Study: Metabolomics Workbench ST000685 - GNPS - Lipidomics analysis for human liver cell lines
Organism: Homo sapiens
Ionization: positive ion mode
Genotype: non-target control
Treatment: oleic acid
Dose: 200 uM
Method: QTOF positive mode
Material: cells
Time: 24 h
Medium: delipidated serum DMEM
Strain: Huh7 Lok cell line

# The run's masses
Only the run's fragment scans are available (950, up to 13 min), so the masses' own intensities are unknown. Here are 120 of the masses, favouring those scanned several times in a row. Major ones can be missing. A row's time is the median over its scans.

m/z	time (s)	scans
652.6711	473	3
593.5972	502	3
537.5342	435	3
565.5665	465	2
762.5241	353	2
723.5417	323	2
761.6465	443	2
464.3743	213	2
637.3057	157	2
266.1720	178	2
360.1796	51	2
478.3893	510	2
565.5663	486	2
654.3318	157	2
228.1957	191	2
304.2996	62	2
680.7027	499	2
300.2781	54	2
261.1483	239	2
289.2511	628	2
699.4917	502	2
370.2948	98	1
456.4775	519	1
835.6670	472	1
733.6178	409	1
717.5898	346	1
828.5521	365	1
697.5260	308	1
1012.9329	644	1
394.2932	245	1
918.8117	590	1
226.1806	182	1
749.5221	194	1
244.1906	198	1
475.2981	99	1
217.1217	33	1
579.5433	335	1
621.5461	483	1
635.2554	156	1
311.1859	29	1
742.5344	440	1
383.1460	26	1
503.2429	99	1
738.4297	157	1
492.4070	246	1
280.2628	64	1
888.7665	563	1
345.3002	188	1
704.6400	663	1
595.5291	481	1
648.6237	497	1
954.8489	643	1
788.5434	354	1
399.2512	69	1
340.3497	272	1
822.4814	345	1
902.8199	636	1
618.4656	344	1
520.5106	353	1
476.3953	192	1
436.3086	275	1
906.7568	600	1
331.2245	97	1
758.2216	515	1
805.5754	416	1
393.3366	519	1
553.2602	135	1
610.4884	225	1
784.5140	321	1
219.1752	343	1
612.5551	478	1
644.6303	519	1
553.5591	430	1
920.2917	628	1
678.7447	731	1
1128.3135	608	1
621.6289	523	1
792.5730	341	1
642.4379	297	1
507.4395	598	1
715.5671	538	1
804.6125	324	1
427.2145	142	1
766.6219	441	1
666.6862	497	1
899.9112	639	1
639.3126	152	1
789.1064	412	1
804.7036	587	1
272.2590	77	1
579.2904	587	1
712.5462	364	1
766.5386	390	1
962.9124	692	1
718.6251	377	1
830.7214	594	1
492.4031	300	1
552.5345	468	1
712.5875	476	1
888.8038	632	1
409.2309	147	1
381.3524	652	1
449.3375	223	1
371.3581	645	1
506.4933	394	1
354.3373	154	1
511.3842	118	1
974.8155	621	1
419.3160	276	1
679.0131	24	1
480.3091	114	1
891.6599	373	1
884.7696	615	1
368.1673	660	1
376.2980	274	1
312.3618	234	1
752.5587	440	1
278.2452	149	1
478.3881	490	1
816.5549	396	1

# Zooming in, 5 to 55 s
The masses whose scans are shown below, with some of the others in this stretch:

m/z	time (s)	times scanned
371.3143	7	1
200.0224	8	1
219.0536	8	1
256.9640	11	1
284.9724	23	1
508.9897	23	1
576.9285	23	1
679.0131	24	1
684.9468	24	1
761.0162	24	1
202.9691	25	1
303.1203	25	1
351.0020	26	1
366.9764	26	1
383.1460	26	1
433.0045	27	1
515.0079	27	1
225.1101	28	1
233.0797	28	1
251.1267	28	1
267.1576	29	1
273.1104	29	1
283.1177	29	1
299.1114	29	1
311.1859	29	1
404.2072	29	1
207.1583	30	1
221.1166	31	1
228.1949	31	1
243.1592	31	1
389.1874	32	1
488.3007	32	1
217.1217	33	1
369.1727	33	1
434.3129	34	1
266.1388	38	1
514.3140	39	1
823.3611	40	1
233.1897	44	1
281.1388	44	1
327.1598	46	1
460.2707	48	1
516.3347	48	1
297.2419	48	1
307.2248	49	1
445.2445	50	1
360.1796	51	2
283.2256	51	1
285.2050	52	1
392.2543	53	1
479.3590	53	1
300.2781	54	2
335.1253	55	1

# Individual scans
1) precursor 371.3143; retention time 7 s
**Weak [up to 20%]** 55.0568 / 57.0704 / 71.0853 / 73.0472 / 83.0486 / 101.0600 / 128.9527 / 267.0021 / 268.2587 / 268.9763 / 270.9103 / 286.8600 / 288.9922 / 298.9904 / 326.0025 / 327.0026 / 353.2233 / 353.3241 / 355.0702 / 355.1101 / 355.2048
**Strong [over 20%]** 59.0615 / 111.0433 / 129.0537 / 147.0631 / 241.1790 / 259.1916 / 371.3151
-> Small ions: 101.0600 C5H9O2+, 71.0853 C5H11+. No confident formula. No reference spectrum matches.

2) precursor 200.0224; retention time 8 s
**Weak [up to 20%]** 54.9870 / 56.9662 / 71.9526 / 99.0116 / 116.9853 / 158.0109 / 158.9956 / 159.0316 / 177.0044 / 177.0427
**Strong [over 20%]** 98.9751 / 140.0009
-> Probably not a sample metabolite as such: calcium adduct ion, CaC6H10NO4+. Estimated probability 0.80.

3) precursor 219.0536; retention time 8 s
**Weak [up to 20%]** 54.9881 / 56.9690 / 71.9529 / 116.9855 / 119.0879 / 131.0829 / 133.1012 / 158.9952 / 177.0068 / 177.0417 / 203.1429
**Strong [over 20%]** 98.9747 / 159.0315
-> Reads as metal adduct ion. Estimated probability 0.60.

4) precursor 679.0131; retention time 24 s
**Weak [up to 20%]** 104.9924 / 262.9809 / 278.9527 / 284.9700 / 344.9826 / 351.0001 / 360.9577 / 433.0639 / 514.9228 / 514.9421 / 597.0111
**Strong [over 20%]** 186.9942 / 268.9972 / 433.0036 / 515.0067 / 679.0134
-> Probably not a sample metabolite as such: salt cluster ion, C16H24O16Na9+. Estimated probability 0.87.

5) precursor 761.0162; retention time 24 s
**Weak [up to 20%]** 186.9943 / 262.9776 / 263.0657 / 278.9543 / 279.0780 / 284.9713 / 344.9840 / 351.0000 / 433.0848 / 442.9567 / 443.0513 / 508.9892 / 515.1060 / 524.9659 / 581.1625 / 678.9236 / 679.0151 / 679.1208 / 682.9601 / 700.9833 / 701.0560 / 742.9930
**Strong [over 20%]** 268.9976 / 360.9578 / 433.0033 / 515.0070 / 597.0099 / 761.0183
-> Probably not a sample metabolite as such: salt cluster ion, C18H27O18Na10+. Estimated probability 0.86.

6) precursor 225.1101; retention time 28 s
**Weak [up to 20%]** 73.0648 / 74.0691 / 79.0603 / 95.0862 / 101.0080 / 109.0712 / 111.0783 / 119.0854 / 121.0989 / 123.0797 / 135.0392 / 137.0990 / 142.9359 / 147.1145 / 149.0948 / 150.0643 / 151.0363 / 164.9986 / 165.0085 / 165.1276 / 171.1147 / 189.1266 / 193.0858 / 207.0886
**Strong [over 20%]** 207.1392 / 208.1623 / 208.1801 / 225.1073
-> Best ion formula, uncertain: C10H18NaO4+. This spectrum alone may not be enough to confirm it.

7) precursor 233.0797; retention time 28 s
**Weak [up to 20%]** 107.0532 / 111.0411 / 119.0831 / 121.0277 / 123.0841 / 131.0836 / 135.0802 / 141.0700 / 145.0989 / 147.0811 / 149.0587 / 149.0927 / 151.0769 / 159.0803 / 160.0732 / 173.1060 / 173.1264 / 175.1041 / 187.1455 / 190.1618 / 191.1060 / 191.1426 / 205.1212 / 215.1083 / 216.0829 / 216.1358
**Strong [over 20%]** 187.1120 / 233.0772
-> Small ions: 141.0700 C11H9+, 135.0802 C9H11O+. No confident formula. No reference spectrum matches.

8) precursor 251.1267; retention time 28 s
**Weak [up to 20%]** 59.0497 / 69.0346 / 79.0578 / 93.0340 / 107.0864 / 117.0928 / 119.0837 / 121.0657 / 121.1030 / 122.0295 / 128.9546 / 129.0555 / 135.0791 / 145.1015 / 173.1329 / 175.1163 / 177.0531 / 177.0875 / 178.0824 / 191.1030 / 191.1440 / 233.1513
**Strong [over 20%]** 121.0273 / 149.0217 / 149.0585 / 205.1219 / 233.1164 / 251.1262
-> Ion C14H19O4+, likely [M+H]+ of C14H18O4; structure open. Estimated probability 0.94. Class: Organooxygen compounds.
Possible structures for C14H18O4 [M+H]+ (probability):
- 5-(4-ethoxyphenyl)-3-methyl-5-oxopentanoic acid, CCOc1ccc(C(=O)CC(C)CC(=O)O)cc1 (22%)
- 6-(4-ethoxyphenyl)-6-oxohexanoic acid, CCOc1ccc(C(=O)CCCCC(=O)O)cc1 (17%)
- none of these (61%)
Peaks:
- 251.1262 = precursor
- 233.1164 = C14H17O3+ (H2O lost)
- 205.1219 = C13H17O2+ (CH2O2 lost)
- 177.0531 = C10H9O3+ (C4H10O lost)
- 173.1329 = C13H17+ (CH2O4 lost)
- 149.0585 = C9H9O2+
- 149.0217 = C8H5O3+
- 135.0791 = C9H11O+
- 121.0273 = C7H5O2+
- 59.0497 = C3H7O+

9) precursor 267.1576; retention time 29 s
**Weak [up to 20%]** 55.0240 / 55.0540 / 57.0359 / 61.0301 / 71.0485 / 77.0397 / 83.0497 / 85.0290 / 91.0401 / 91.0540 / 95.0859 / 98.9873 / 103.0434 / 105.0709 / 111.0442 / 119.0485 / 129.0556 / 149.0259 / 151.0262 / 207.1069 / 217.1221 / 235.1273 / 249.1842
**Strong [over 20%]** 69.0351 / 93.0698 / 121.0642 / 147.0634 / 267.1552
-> Small ions: 111.0442 C6H7O2+, 93.0698 C7H9+, 91.0540 C7H7+, 85.0290 C4H5O2+, 83.0497 C5H7O+. No confident formula. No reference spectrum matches.

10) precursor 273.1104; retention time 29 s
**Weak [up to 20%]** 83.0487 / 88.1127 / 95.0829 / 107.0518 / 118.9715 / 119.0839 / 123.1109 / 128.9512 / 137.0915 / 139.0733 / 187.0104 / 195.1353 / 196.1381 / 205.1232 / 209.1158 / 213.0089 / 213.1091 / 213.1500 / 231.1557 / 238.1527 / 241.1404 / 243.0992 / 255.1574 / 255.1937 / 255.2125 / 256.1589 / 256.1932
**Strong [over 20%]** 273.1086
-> Comes out with scan 8, and the two masses fit one molecule, C14H18O4, as [M+H]+ there and [M+Na]+ here. The ion is then C14H18NaO4+.

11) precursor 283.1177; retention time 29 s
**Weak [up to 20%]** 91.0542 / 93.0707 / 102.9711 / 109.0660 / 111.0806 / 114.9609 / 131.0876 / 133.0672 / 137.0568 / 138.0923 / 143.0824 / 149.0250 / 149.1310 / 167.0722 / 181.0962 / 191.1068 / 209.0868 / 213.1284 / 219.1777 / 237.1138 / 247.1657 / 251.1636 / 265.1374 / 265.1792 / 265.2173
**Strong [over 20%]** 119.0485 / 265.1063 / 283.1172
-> Ion C14H19O6+, likely [M+H]+ of C14H18O6; structure open. Estimated probability 0.72.
Peaks:
- 283.1172 = precursor
- 265.1063 = C14H17O5+ (H2O lost)
- 191.1068 = C12H15O2+ (C2H4O4 lost)
- 149.1310 = C11H17+
- 119.0485 = C8H7O+
- 111.0806 = C7H11O+
- 91.0542 = C7H7+

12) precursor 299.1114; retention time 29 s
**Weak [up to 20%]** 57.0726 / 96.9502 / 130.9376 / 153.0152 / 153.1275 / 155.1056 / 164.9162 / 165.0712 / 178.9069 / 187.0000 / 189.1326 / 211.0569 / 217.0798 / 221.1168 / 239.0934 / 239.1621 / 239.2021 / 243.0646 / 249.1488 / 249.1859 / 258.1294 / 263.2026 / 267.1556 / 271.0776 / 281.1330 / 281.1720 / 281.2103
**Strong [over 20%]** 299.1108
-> Precursor loses C2H4 to 271.0776. Small ions: 153.1275 C10H17O+. No confident formula. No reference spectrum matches.

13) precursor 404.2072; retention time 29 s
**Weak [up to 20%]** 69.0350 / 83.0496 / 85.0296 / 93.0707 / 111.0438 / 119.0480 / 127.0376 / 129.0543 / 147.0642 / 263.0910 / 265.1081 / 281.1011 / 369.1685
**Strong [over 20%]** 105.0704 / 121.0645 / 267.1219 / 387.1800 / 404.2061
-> Ion C22H30NO6+, likely [M+NH4]+ of C22H26O6; structure open. Estimated probability 0.99.
Possible structures for C22H26O6 [M+NH4]+ (probability):
- Cc1ccc(C2OC3COC(c4ccc(C)cc4)OC3C(C(O)CO)O2)cc1 (47%)
- Cc1cccc(C2OC3COC(c4cccc(C)c4)OC3C(C(O)CO)O2)c1 (6%)
- Cc1ccccc1C1OC2COC(c3ccccc3C)OC2C(C(O)CO)O1 (5%)
- Cc1ccc(C2OCC(C3OC(c4ccc(C)cc4)OC3C(O)CO)O2)cc1 (4%)
- none of these (38%)
Peaks:
- 404.2061 = precursor
- 387.1800 = C22H27O6+ (NH3 lost)
- 281.1011 = C14H17O6+
- 267.1219 = C14H19O5+
- 147.0642 = C6H11O4+
- 129.0543 = C6H9O3+
- 121.0645 = C8H9O+
- 105.0704 = C8H9+

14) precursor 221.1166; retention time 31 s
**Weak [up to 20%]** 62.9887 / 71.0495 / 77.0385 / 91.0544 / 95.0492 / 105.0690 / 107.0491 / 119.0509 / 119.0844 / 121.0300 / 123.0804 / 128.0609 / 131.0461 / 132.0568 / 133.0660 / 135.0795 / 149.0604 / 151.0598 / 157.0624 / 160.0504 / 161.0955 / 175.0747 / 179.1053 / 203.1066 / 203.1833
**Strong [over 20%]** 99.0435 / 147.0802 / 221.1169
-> The ion is C13H17O3+. Estimated probability 0.98.
Peaks:
- 221.1169 = precursor
- 203.1066 = C13H15O2+ (H2O lost)
- 179.1053 = C11H15O2+ (C2H2O lost)
- 175.0747 = C11H11O2+ (C2H6O lost)
- 161.0955 = C11H13O+ (C2H4O2 lost)
- 147.0802 = C10H11O+ (C3H6O2 lost)
- 135.0795 = C9H11O+ (C4H6O2 lost)
- 132.0568 = C9H8O+•
- 119.0844 = C9H11+
- 107.0491 = C7H7O+
- 105.0690 = C8H9+
- 99.0435 = C5H7O2+
- 95.0492 = C6H7O+
- 91.0544 = C7H7+
- 77.0385 = C6H5+
- 71.0495 = C4H7O+

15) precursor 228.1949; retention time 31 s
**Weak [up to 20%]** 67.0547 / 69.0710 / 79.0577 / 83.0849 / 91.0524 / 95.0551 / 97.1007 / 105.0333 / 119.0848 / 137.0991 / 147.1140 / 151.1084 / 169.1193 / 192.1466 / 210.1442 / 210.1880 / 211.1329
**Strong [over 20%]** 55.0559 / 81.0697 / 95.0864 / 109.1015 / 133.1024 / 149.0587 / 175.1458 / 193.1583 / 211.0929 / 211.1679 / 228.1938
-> The ion is C13H26NO2+.

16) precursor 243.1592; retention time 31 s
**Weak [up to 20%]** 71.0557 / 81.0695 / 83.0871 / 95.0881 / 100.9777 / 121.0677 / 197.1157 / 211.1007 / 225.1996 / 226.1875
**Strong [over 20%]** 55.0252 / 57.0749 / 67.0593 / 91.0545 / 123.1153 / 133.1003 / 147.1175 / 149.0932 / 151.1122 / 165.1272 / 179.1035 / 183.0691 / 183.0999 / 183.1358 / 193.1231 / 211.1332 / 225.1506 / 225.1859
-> The ion is C13H23O4+.

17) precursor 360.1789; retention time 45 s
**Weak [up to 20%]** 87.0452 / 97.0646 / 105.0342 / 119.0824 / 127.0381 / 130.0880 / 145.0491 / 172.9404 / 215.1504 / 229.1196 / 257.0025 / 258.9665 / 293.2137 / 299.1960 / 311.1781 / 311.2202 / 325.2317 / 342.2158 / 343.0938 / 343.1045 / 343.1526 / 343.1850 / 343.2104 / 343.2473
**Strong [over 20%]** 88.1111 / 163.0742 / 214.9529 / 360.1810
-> Best ion formula, uncertain: C20H26NO5+. This scan alone may not settle the call. Estimated probability 0.79.
Peaks:
- 360.1810 = precursor
- 343.1526 = C20H23O5+ (NH3 lost)
- 163.0742 = C10H11O2+
- 145.0491 = C6H9O4+
- 127.0381 = C6H7O3+
- 105.0342 = C7H5O+
- 97.0646 = C6H9O+
- 88.1111 = C5H14N+

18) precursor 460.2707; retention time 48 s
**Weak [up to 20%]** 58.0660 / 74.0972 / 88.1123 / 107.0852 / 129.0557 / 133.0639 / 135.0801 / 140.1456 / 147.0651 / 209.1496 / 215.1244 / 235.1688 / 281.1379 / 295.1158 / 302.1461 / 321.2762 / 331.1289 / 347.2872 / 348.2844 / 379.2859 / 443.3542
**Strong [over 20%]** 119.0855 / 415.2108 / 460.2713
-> Precursor loses C2H7N to 415.2108. Small ions: 119.0855 C9H11+, 74.0972 C4H12N+. No confident formula. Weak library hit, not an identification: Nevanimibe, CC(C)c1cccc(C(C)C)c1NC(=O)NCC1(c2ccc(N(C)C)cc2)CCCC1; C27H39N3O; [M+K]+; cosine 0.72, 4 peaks.

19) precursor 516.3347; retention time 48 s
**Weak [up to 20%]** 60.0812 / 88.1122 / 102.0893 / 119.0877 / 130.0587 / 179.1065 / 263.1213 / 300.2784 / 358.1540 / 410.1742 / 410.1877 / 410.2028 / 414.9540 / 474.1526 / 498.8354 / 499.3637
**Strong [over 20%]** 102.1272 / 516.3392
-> Small ions: 102.1272 C6H16N+, 88.1122 C5H14N+. No confident formula. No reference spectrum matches.

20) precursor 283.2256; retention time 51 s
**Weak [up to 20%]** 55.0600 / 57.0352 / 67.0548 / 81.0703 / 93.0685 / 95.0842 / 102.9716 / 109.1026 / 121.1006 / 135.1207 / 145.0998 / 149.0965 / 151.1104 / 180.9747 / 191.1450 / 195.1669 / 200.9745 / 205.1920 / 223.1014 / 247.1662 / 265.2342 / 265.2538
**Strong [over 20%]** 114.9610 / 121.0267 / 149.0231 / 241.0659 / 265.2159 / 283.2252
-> Small ions: 121.1006 C9H13+, 81.0703 C6H9+, 67.0548 C5H7+. No confident formula. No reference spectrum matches.

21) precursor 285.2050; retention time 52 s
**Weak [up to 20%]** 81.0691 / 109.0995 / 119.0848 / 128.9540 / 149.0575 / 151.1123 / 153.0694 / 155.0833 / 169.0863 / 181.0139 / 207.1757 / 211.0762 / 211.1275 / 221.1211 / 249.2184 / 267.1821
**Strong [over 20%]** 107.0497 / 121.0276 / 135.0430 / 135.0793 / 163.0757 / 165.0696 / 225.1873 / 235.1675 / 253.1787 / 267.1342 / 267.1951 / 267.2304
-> Best ion formula, uncertain: C16H29O4+. This scan alone may not settle the call.

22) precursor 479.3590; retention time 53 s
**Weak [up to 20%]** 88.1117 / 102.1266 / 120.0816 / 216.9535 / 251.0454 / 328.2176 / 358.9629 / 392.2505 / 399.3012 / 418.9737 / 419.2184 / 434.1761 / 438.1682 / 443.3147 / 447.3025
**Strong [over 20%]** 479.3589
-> Small ions: 102.1266 C6H16N+, 88.1117 C5H14N+. No confident formula. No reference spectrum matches.

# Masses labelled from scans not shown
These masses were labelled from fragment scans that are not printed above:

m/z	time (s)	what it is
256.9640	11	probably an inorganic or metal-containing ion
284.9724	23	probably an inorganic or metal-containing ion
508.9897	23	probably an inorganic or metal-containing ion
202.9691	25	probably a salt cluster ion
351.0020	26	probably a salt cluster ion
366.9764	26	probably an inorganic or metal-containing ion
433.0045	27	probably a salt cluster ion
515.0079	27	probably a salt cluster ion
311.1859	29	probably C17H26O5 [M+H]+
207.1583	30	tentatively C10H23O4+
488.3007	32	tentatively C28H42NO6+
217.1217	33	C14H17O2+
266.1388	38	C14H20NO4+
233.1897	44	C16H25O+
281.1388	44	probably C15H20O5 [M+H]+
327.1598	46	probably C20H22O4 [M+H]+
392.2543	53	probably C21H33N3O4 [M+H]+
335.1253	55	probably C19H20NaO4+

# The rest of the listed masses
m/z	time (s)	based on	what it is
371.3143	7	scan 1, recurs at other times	unknown (perhaps background, or a peak's tail)
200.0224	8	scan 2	probably a calcium adduct ion
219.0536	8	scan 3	probably a metal adduct ion
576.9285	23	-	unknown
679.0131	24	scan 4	probably a salt cluster ion
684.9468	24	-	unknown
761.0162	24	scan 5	probably a salt cluster ion
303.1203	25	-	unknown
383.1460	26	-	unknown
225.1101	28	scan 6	tentatively C10H18NaO4+
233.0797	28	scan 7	unknown
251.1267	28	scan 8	probably C14H18O4 [M+H]+
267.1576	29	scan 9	unknown
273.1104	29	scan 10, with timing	probably [M+Na]+ of the molecule that gives 251.1267 (C14H18O4)
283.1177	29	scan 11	probably C14H18O6 [M+H]+
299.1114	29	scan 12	unknown
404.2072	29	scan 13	probably C22H26O6 [M+NH4]+
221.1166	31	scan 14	C13H17O3+
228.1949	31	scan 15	probably C13H26NO2+
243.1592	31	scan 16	probably C13H23O4+
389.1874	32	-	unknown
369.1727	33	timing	probably [M+H-H2O]+ of the molecule that gives 404.2072 (C22H26O6)
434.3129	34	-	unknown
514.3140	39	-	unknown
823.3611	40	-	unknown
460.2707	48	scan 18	unknown
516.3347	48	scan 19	unknown
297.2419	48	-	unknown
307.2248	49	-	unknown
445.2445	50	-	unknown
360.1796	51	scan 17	tentatively C20H26NO5+
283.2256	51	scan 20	unknown
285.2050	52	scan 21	tentatively C16H29O4+
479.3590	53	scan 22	unknown
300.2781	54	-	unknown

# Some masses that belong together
- At 28 s, 2 masses probably come from one molecule, C14H18O4: 251.1267 [M+H]+ and 273.1104 [M+Na]+.
- At 29 s, 2 masses probably come from one molecule, C22H26O6: 404.2072 [M+NH4]+ and 369.1727 [M+H-H2O]+.